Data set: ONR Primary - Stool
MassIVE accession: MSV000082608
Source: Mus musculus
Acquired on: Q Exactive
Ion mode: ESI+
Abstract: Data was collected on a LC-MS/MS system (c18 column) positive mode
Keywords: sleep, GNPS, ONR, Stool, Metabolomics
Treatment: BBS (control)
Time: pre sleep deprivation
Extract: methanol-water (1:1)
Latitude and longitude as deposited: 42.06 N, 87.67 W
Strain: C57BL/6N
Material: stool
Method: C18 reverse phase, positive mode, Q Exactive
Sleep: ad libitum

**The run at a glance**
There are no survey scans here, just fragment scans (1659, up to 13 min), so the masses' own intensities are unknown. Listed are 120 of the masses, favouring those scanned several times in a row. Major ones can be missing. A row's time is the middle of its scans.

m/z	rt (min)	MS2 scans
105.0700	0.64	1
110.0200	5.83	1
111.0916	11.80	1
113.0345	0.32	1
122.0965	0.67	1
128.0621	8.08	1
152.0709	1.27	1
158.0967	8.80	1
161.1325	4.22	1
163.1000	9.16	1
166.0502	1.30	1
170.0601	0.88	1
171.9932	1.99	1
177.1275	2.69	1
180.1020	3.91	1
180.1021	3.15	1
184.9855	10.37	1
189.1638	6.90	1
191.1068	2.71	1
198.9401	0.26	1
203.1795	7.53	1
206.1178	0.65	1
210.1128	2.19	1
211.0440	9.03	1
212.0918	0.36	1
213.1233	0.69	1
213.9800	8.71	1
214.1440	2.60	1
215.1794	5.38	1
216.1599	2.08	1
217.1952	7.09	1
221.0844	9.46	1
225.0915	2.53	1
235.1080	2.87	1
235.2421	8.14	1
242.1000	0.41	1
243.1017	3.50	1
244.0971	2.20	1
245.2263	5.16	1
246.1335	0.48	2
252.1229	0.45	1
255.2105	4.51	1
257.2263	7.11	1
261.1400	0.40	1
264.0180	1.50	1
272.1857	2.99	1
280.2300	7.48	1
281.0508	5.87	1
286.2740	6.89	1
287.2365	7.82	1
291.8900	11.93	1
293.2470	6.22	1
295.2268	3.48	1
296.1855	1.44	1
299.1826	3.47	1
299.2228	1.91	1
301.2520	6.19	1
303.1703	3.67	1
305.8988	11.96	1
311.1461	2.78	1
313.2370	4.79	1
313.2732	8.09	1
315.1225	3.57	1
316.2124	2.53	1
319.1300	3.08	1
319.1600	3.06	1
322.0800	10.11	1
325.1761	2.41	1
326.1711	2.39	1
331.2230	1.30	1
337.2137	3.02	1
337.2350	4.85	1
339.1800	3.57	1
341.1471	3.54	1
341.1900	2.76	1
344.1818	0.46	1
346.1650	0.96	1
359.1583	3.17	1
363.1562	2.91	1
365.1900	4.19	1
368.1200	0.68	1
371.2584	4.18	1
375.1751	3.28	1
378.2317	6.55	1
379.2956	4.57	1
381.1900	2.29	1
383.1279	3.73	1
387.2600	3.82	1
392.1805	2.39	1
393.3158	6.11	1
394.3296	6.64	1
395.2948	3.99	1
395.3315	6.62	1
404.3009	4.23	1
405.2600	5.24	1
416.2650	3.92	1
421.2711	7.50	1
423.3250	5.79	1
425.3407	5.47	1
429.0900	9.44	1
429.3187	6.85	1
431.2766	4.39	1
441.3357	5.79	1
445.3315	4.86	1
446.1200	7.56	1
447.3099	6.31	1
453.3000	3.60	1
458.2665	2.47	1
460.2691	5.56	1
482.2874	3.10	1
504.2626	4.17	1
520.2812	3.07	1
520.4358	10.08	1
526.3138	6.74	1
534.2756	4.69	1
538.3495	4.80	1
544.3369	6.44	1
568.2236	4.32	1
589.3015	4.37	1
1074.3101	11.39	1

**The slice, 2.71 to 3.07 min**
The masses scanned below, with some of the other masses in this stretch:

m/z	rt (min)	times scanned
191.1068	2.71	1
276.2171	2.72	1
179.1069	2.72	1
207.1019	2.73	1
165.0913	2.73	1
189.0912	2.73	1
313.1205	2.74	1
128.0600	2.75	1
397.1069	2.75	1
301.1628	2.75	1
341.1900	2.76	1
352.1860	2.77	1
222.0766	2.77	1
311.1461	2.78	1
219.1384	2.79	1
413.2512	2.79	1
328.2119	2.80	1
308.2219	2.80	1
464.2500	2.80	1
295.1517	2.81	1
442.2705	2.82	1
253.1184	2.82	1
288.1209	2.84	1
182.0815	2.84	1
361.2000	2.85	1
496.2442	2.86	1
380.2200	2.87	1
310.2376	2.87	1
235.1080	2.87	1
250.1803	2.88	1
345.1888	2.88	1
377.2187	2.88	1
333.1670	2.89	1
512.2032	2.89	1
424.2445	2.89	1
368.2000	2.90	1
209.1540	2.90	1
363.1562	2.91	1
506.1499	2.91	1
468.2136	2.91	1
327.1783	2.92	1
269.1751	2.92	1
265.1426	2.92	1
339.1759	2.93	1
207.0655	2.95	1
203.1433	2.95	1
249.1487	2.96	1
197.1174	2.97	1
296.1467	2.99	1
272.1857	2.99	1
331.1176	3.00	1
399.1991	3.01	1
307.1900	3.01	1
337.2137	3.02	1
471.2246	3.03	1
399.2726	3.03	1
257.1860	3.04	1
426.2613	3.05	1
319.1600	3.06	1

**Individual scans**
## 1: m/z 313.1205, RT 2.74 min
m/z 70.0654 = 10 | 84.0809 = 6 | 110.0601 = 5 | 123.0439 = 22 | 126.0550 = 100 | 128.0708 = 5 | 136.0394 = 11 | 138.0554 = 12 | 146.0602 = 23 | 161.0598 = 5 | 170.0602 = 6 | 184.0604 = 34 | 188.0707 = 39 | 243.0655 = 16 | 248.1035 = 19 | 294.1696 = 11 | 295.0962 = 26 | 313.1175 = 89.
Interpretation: Likely formula C17H16N2O4 ([M+H]+, ion C17H17N2O4+).
Chance of each structure for C17H16N2O4 [M+H]+: Calipyridone C, Cc1cc(O)cc(=O)n1C(Cc1c[nH]c2ccccc12)C(=O)O (18%); 2-(2,6-dihydroxyanilino)-3-(1H-indol-3-yl)propanoic acid, O=C(O)C(Cc1c[nH]c2ccccc12)Nc1c(O)cccc1O (6%); Cc1ccc(C(=O)NC(Cc2c[nH]c3ccccc23)C(=O)O)o1 (5%); something else (71%)
Peaks: 70.0654 C4H8N+; 84.0809 C5H10N+; 110.0601 C6H8NO+; 123.0439 C7H7O2+; 126.0550 C6H8NO2+; 128.0708 C6H10NO2+; 136.0394 C7H6NO2+; 138.0554 C7H8NO2+; 146.0602 C9H8NO+; 161.0598 C10H9O2+; 170.0602 C11H8NO+; 184.0604 C8H10NO4+; 188.0707 C11H10NO2+; 243.0655 C14H11O4+ (C3H6N2 lost); 313.1175 precursor

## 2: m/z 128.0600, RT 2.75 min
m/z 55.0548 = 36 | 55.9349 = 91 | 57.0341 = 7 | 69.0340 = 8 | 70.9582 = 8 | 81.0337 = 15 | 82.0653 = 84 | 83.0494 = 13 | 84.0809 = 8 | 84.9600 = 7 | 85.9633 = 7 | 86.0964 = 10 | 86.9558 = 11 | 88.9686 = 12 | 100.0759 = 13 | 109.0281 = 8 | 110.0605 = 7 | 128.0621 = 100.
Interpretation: By mass alone: 83.0494 C5H7O+, 82.0653 C5H8N+, 81.0337 C5H5O+, 69.0340 C4H5O+, 57.0341 C3H5O+, 55.0548 C4H7+.

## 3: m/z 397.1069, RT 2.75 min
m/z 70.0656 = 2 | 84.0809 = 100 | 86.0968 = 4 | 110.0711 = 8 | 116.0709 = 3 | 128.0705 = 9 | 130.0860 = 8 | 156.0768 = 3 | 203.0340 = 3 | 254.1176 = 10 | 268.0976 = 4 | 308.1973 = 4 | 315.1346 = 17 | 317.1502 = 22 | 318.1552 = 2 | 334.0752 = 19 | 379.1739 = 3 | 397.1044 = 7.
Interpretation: Neutral losses: SO3 to 317.1502. By mass alone: 128.0705 C6H10NO2+, 110.0711 C5H8N3+, 84.0809 C5H10N+. Possible markers: 84.0809 (lysine or pipecolate immonium). Formula candidates: C17H21N2O7S+, score 0.11.

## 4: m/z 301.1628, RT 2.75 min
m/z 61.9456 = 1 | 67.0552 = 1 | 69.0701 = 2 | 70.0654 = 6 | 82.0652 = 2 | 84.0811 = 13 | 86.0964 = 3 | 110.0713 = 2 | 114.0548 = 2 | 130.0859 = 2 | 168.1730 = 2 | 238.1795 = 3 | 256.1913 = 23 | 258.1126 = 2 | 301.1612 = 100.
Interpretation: By mass alone: 114.0548 C5H8NO2+, 110.0713 C5H8N3+, 86.0964 C5H12N+, 84.0811 C5H10N+, 82.0652 C5H8N+, 70.0654 C4H8N+, 69.0701 C5H9+. Possible markers: 84.0811 (lysine or pipecolate immonium), 70.0654 (proline immonium).

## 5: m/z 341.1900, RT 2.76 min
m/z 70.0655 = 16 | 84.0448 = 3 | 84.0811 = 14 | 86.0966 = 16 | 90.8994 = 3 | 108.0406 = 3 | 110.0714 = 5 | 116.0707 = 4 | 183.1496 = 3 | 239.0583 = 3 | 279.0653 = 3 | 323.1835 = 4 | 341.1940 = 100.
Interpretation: By mass alone: 116.0707 C5H10NO2+, 110.0714 C5H8N3+, 86.0966 C5H12N+, 84.0811 C5H10N+, 84.0448 C4H6NO+, 70.0655 C4H8N+. Possible markers: 110.0714 (histidine immonium), 86.0966 (leucine or isoleucine immonium), 84.0811 (lysine or pipecolate immonium).

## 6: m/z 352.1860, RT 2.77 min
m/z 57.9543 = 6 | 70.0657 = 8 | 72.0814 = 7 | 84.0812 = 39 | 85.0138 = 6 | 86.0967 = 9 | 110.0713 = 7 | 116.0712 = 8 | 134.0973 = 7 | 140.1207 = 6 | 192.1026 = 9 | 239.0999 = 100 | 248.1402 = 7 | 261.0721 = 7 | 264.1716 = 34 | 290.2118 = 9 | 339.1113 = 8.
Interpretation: By mass alone: 116.0712 C5H10NO2+, 110.0713 C5H8N3+, 86.0967 C5H12N+, 84.0812 C5H10N+, 72.0814 C4H10N+, 70.0657 C4H8N+. Possible markers: 84.0812 (lysine or pipecolate immonium).

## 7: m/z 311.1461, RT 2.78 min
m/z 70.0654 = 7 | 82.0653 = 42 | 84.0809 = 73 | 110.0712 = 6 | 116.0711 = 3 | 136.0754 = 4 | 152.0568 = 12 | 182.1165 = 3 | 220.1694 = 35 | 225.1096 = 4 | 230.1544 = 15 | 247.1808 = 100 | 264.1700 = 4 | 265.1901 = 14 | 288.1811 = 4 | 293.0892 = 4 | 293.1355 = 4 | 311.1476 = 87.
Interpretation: By mass alone: 110.0712 C5H8N3+, 84.0809 C5H10N+, 82.0653 C5H8N+, 70.0654 C4H8N+. Possible markers: 84.0809 (lysine or pipecolate immonium).

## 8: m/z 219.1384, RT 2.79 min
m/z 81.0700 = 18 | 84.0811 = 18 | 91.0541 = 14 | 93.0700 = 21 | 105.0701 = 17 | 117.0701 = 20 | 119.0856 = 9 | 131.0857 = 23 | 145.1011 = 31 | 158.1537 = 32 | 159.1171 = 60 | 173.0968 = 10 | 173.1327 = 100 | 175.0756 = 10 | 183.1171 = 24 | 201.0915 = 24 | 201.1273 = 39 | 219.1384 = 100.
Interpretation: Neutral losses: H2O to 201.1273, 2 H2O to 183.1171, CH2O2 to 173.1327, C2H4O2 to 159.1171. By mass alone: 173.1327 C13H17+, 159.1171 C12H15+, 145.1011 C11H13+, 131.0857 C10H11+, 119.0856 C9H11+, 117.0701 C9H9+, 105.0701 C8H9+, 93.0700 C7H9+, 91.0541 C7H7+, 84.0811 C5H10N+, 81.0700 C6H9+. Possible markers: 84.0811 (lysine or pipecolate immonium).

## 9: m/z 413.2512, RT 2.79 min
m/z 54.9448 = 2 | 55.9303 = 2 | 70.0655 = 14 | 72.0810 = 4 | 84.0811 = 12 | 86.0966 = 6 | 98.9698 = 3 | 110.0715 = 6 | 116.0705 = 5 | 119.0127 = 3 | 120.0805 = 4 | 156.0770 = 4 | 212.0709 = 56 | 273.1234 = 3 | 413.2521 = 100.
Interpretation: By mass alone: 120.0805 C8H10N+, 116.0705 C5H10NO2+, 110.0715 C5H8N3+, 86.0966 C5H12N+, 84.0811 C5H10N+, 72.0810 C4H10N+, 70.0655 C4H8N+. Possible markers: 84.0811 (lysine or pipecolate immonium), 70.0655 (proline immonium).

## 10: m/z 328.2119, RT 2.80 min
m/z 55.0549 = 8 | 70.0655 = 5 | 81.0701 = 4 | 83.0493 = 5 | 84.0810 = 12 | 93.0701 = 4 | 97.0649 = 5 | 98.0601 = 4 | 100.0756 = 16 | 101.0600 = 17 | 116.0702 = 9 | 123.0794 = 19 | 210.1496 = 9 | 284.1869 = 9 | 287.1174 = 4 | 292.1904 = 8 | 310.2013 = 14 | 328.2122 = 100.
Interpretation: Composition C17H30NO5+; not identified further.
Peaks: 55.0549 C4H7+; 70.0655 C4H8N+; 81.0701 C6H9+; 83.0493 C5H7O+; 84.0810 C5H10N+; 93.0701 C7H9+; 97.0649 C6H9O+; 98.0601 C5H8NO+; 100.0756 C5H10NO+; 101.0600 C5H9O2+; 116.0702 C5H10NO2+; 210.1496 C12H20NO2+; 284.1869 C15H26NO4+ (C2H4O lost); 292.1904 C17H26NO3+ (2 H2O lost); 310.2013 C17H28NO4+ (H2O lost); 328.2122 precursor

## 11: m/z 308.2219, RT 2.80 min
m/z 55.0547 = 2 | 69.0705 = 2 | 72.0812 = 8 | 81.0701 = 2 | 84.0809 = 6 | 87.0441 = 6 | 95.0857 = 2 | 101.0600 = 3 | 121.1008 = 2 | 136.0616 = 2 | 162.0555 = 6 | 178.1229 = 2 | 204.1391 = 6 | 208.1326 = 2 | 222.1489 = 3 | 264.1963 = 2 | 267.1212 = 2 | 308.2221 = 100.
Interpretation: Composition C18H30NO3+; not identified further.
Peaks: 55.0547 C4H7+; 69.0705 C5H9+; 72.0812 C4H10N+; 81.0701 C6H9+; 84.0809 C5H10N+; 87.0441 C4H7O2+; 95.0857 C7H11+; 101.0600 C5H9O2+; 121.1008 C9H13+; 162.0555 C9H8NO2+; 178.1229 C11H16NO+; 204.1391 C13H18NO+; 208.1326 C12H18NO2+; 222.1489 C13H20NO2+ (C5H10O lost); 264.1963 C16H26NO2+ (C2H4O lost); 308.2221 precursor

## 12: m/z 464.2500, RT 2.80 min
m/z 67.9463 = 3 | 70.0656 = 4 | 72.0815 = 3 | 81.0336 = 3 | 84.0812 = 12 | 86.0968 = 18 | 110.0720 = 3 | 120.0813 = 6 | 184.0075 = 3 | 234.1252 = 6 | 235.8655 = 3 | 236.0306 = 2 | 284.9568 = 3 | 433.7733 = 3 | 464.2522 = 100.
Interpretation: Likely formula C22H33N5O6 ([M+H]+, ion C22H34N5O6+). Class: Polypeptides. This scan alone may not settle the call.
Chance of each structure for C22H33N5O6 [M+H]+: CC(C)CC(NC(=O)C(Cc1ccccc1)NC(=O)C(N)CC(N)=O)C(=O)NC(C)C(=O)O (in silico) (10%); CCC(C)C(NC(=O)C(Cc1ccccc1)NC(=O)C(N)CC(N)=O)C(=O)NC(C)C(=O)O (in silico) (5%); something else (85%)
Peaks: 70.0656 C4H8N+; 72.0815 C4H10N+; 81.0336 C5H5O+; 84.0812 C5H10N+; 86.0968 C5H12N+; 110.0720 C5H8N3+; 120.0813 C8H10N+; 234.1252 C14H18O3+•; 236.0306 C9H6N3O5+; 464.2522 precursor

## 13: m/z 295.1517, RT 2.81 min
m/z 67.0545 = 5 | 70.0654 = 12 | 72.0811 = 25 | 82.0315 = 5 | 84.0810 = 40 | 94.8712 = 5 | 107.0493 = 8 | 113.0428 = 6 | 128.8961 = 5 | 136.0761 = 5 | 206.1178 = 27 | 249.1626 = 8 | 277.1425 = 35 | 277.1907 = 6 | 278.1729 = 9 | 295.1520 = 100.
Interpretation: Neutral losses: H2O to 277.1425. By mass alone: 136.0761 C8H10NO+, 84.0810 C5H10N+, 72.0811 C4H10N+, 70.0654 C4H8N+, 67.0545 C5H7+. Possible markers: 84.0810 (lysine or pipecolate immonium), 70.0654 (proline immonium).

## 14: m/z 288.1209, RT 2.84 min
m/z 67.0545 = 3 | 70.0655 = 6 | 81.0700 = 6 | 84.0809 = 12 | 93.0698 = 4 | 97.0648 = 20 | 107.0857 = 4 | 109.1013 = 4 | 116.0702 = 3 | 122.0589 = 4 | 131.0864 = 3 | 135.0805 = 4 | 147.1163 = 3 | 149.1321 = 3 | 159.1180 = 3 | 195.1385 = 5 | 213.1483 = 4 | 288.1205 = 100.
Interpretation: Best ion formula, uncertain: C14H19NNaO4+. This scan alone may not settle the call.
Chance of each structure for C14H19NO4 [M+Na]+: (4-nitrophenyl) octanoate, CCCCCCCC(=O)Oc1ccc([N+](=O)[O-])cc1 (18%); CNC(=O)CC(C(=O)O)c1ccc(OC(C)C)cc1 (4%); something else (78%)
Peaks: 67.0545 C5H7+; 70.0655 C4H8N+; 81.0700 C6H9+; 84.0809 C5H10N+; 93.0698 C7H9+; 97.0648 C6H9O+; 107.0857 C8H11+; 109.1013 C8H13+; 116.0702 C5H10NO2+; 131.0864 C10H11+; 135.0805 C9H11O+; 147.1163 C11H15+; 149.1321 C11H17+; 195.1385 C12H19O2+ (C2NNaO2 lost); 288.1205 precursor

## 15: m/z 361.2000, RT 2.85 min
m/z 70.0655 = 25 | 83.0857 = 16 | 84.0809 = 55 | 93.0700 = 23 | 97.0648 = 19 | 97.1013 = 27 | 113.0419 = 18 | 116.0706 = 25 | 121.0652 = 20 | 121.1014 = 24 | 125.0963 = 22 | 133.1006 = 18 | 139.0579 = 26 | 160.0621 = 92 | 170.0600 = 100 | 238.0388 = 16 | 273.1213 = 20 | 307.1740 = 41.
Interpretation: By mass alone: 133.1006 C10H13+, 125.0963 C8H13O+, 121.1014 C9H13+, 121.0652 C8H9O+, 116.0706 C5H10NO2+, 97.1013 C7H13+, 97.0648 C6H9O+, 93.0700 C7H9+, 84.0809 C5H10N+, 83.0857 C6H11+, 70.0655 C4H8N+. Possible markers: 84.0809 (lysine or pipecolate immonium), 70.0655 (proline immonium).

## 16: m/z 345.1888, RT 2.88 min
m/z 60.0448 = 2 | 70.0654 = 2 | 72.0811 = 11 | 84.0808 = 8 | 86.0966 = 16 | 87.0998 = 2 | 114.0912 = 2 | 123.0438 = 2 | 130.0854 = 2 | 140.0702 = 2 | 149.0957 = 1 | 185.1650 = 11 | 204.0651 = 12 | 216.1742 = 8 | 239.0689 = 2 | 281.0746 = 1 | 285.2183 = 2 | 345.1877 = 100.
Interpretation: By mass alone: 86.0966 C5H12N+, 84.0808 C5H10N+, 72.0811 C4H10N+, 70.0654 C4H8N+, 60.0448 C2H6NO+. Possible markers: 86.0966 (leucine or isoleucine immonium), 84.0808 (lysine or pipecolate immonium).

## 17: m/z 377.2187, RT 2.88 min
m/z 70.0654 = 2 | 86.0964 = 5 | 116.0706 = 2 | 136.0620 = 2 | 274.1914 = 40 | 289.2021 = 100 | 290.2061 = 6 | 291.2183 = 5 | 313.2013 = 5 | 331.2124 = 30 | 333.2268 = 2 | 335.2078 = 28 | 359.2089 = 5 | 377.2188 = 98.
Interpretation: Neutral losses: C2H2O to 335.2078, CH2O2 to 331.2124. Formula candidates: C19H29N4O4+, score 0.62. The first would be C19H28N4O4 as [M+H]+. Assuming C19H29N4O4+: fragment formulas: 359.2089 C19H27N4O3+, 335.2078 C17H27N4O3+, 331.2124 C18H27N4O2+, 313.2013 C18H25N4O+, 291.2183 C16H27N4O+, 289.2021 C16H25N4O+, 274.1914 C16H24N3O+, 86.0964 C5H12N+.

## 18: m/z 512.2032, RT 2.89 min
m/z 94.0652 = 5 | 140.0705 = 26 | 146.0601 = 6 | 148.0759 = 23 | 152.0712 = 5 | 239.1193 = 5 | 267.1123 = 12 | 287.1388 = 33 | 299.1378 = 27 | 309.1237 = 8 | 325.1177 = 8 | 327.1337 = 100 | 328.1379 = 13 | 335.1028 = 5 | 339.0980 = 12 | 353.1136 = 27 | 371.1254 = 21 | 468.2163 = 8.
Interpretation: Best ion formula, uncertain: C26H30N3O8+.
Peaks: 94.0652 C6H8N+; 140.0705 C7H10NO2+; 146.0601 C9H8NO+; 148.0759 C9H10NO+; 152.0712 C8H10NO2+; 267.1123 C16H15N2O2+; 287.1388 C16H19N2O3+; 299.1378 C17H19N2O3+; 309.1237 C18H17N2O3+; 325.1177 C18H17N2O4+; 327.1337 C18H19N2O4+; 335.1028 C19H15N2O4+; 339.0980 C18H15N2O5+; 353.1136 C19H17N2O5+; 371.1254 C19H19N2O6+

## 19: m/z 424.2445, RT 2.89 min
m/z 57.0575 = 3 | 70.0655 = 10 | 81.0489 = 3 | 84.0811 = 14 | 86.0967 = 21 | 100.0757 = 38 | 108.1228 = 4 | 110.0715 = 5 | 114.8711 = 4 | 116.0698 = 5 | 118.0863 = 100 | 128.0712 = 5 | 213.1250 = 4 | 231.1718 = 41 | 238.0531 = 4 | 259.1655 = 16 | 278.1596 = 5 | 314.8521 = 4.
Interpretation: Likely formula C21H33N3O6 ([M+H]+, ion C21H34N3O6+). Class: Carboxylic acids and derivatives.
Peaks: 70.0655 C4H8N+; 84.0811 C5H10N+; 86.0967 C5H12N+; 100.0757 C5H10NO+; 110.0715 C5H8N3+; 116.0698 C5H10NO2+; 118.0863 C5H12NO2+; 128.0712 C6H10NO2+; 259.1655 C12H23N2O4+; 278.1596 C12H24NO6+

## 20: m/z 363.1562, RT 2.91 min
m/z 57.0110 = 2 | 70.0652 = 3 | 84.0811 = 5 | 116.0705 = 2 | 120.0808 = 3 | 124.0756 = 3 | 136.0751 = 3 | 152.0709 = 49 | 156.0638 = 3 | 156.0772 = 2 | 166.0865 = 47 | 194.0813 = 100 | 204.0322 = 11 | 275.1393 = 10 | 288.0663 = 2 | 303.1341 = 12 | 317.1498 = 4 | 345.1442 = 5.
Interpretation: Best ion formula, uncertain: C18H23N2O6+.
Peaks: 84.0811 C5H10N+; 152.0709 C8H10NO2+; 166.0865 C9H12NO2+; 194.0813 C10H12NO3+; 275.1393 C15H19N2O3+ (C3H4O3 lost); 303.1341 C16H19N2O4+ (C2H4O2 lost); 317.1498 C17H21N2O4+ (CH2O2 lost); 345.1442 C18H21N2O5+ (H2O lost)

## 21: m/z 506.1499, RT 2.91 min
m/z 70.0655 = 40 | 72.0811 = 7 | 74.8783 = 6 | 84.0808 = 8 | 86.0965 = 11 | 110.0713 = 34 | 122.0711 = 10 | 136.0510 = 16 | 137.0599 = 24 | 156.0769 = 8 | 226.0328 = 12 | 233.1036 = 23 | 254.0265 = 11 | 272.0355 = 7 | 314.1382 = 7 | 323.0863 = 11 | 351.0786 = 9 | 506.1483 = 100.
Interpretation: By mass alone: 156.0769 C6H10N3O2+, 122.0711 C6H8N3+, 110.0713 C5H8N3+, 86.0965 C5H12N+, 84.0808 C5H10N+, 72.0811 C4H10N+, 70.0655 C4H8N+. Possible markers: 110.0713 (histidine immonium), 86.0965 (leucine or isoleucine immonium), 84.0808 (lysine or pipecolate immonium).

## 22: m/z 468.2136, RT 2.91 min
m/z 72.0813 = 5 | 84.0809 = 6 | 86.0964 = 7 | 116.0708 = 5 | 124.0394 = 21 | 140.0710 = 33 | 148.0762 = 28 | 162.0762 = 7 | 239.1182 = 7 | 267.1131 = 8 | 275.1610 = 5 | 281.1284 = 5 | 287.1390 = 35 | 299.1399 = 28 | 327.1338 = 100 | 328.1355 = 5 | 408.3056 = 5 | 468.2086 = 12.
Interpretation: By mass alone: 140.0710 C7H10NO2+, 124.0394 C6H6NO2+, 116.0708 C5H10NO2+, 86.0964 C5H12N+, 84.0809 C5H10N+, 72.0813 C4H10N+. Formula candidates: C25H30N3O6+, score 0.23.

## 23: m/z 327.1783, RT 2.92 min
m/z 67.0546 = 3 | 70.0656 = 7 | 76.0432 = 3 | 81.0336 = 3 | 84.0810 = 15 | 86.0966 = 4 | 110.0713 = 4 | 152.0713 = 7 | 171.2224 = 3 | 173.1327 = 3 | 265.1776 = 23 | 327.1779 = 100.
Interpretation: By mass alone: 173.1327 C13H17+, 152.0713 C8H10NO2+, 110.0713 C5H8N3+, 86.0966 C5H12N+, 84.0810 C5H10N+, 81.0336 C5H5O+, 70.0656 C4H8N+, 67.0546 C5H7+. Possible markers: 110.0713 (histidine immonium), 86.0966 (leucine or isoleucine immonium), 84.0810 (lysine or pipecolate immonium).

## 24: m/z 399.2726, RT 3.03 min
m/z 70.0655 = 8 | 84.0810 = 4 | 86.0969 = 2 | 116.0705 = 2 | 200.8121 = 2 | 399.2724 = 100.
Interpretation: By mass alone: 116.0705 C5H10NO2+, 86.0969 C5H12N+, 84.0810 C5H10N+, 70.0655 C4H8N+. Possible markers: 86.0969 (leucine or isoleucine immonium), 84.0810 (lysine or pipecolate immonium), 70.0655 (proline immonium).

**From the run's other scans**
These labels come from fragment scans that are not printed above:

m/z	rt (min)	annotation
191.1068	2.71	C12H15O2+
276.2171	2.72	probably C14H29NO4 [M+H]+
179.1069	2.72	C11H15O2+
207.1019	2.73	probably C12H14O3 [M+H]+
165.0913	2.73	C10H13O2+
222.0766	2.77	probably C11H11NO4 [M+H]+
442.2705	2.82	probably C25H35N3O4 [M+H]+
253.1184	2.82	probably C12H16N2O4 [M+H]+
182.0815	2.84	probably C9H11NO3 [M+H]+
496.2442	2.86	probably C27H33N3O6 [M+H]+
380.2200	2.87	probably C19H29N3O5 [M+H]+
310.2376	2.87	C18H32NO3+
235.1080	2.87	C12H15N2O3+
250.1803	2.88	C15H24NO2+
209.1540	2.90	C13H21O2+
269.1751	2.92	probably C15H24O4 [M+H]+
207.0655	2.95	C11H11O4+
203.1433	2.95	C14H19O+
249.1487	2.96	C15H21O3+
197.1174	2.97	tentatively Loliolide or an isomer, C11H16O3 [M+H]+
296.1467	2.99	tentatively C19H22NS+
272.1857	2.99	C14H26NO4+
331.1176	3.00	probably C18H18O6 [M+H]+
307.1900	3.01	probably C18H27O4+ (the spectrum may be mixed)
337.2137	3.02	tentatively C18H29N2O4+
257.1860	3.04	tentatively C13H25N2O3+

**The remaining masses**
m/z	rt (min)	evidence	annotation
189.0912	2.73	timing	probably [M+H-H2O]+ of the molecule that gives 207.1019 (C12H14O3)
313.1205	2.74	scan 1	probably C17H16N2O4 [M+H]+
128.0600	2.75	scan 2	not assigned
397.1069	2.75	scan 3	not assigned
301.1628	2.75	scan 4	not assigned
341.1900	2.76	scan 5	not assigned
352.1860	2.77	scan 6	not assigned
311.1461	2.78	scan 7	not assigned
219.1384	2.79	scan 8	not assigned
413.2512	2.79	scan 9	not assigned
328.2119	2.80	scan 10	C17H30NO5+
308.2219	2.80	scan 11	C18H30NO3+
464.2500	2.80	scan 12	probably C22H33N5O6 [M+H]+
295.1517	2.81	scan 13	not assigned
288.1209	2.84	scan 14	tentatively C14H19NNaO4+
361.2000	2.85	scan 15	not assigned
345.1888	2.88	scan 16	not assigned
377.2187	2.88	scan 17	not assigned
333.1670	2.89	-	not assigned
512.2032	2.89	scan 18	tentatively C26H30N3O8+
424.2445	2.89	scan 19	probably C21H33N3O6 [M+H]+
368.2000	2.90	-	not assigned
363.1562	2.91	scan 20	tentatively C18H23N2O6+
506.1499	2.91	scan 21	not assigned
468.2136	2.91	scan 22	not assigned
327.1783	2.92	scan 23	not assigned
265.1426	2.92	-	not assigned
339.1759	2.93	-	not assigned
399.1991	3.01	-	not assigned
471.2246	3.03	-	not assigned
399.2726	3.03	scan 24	not assigned
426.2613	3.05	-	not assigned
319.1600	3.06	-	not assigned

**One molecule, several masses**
- At 2.73 min, 2 masses probably come from one molecule, C12H14O3: 207.1019 [M+H]+ and 189.0912 [M+H-H2O]+.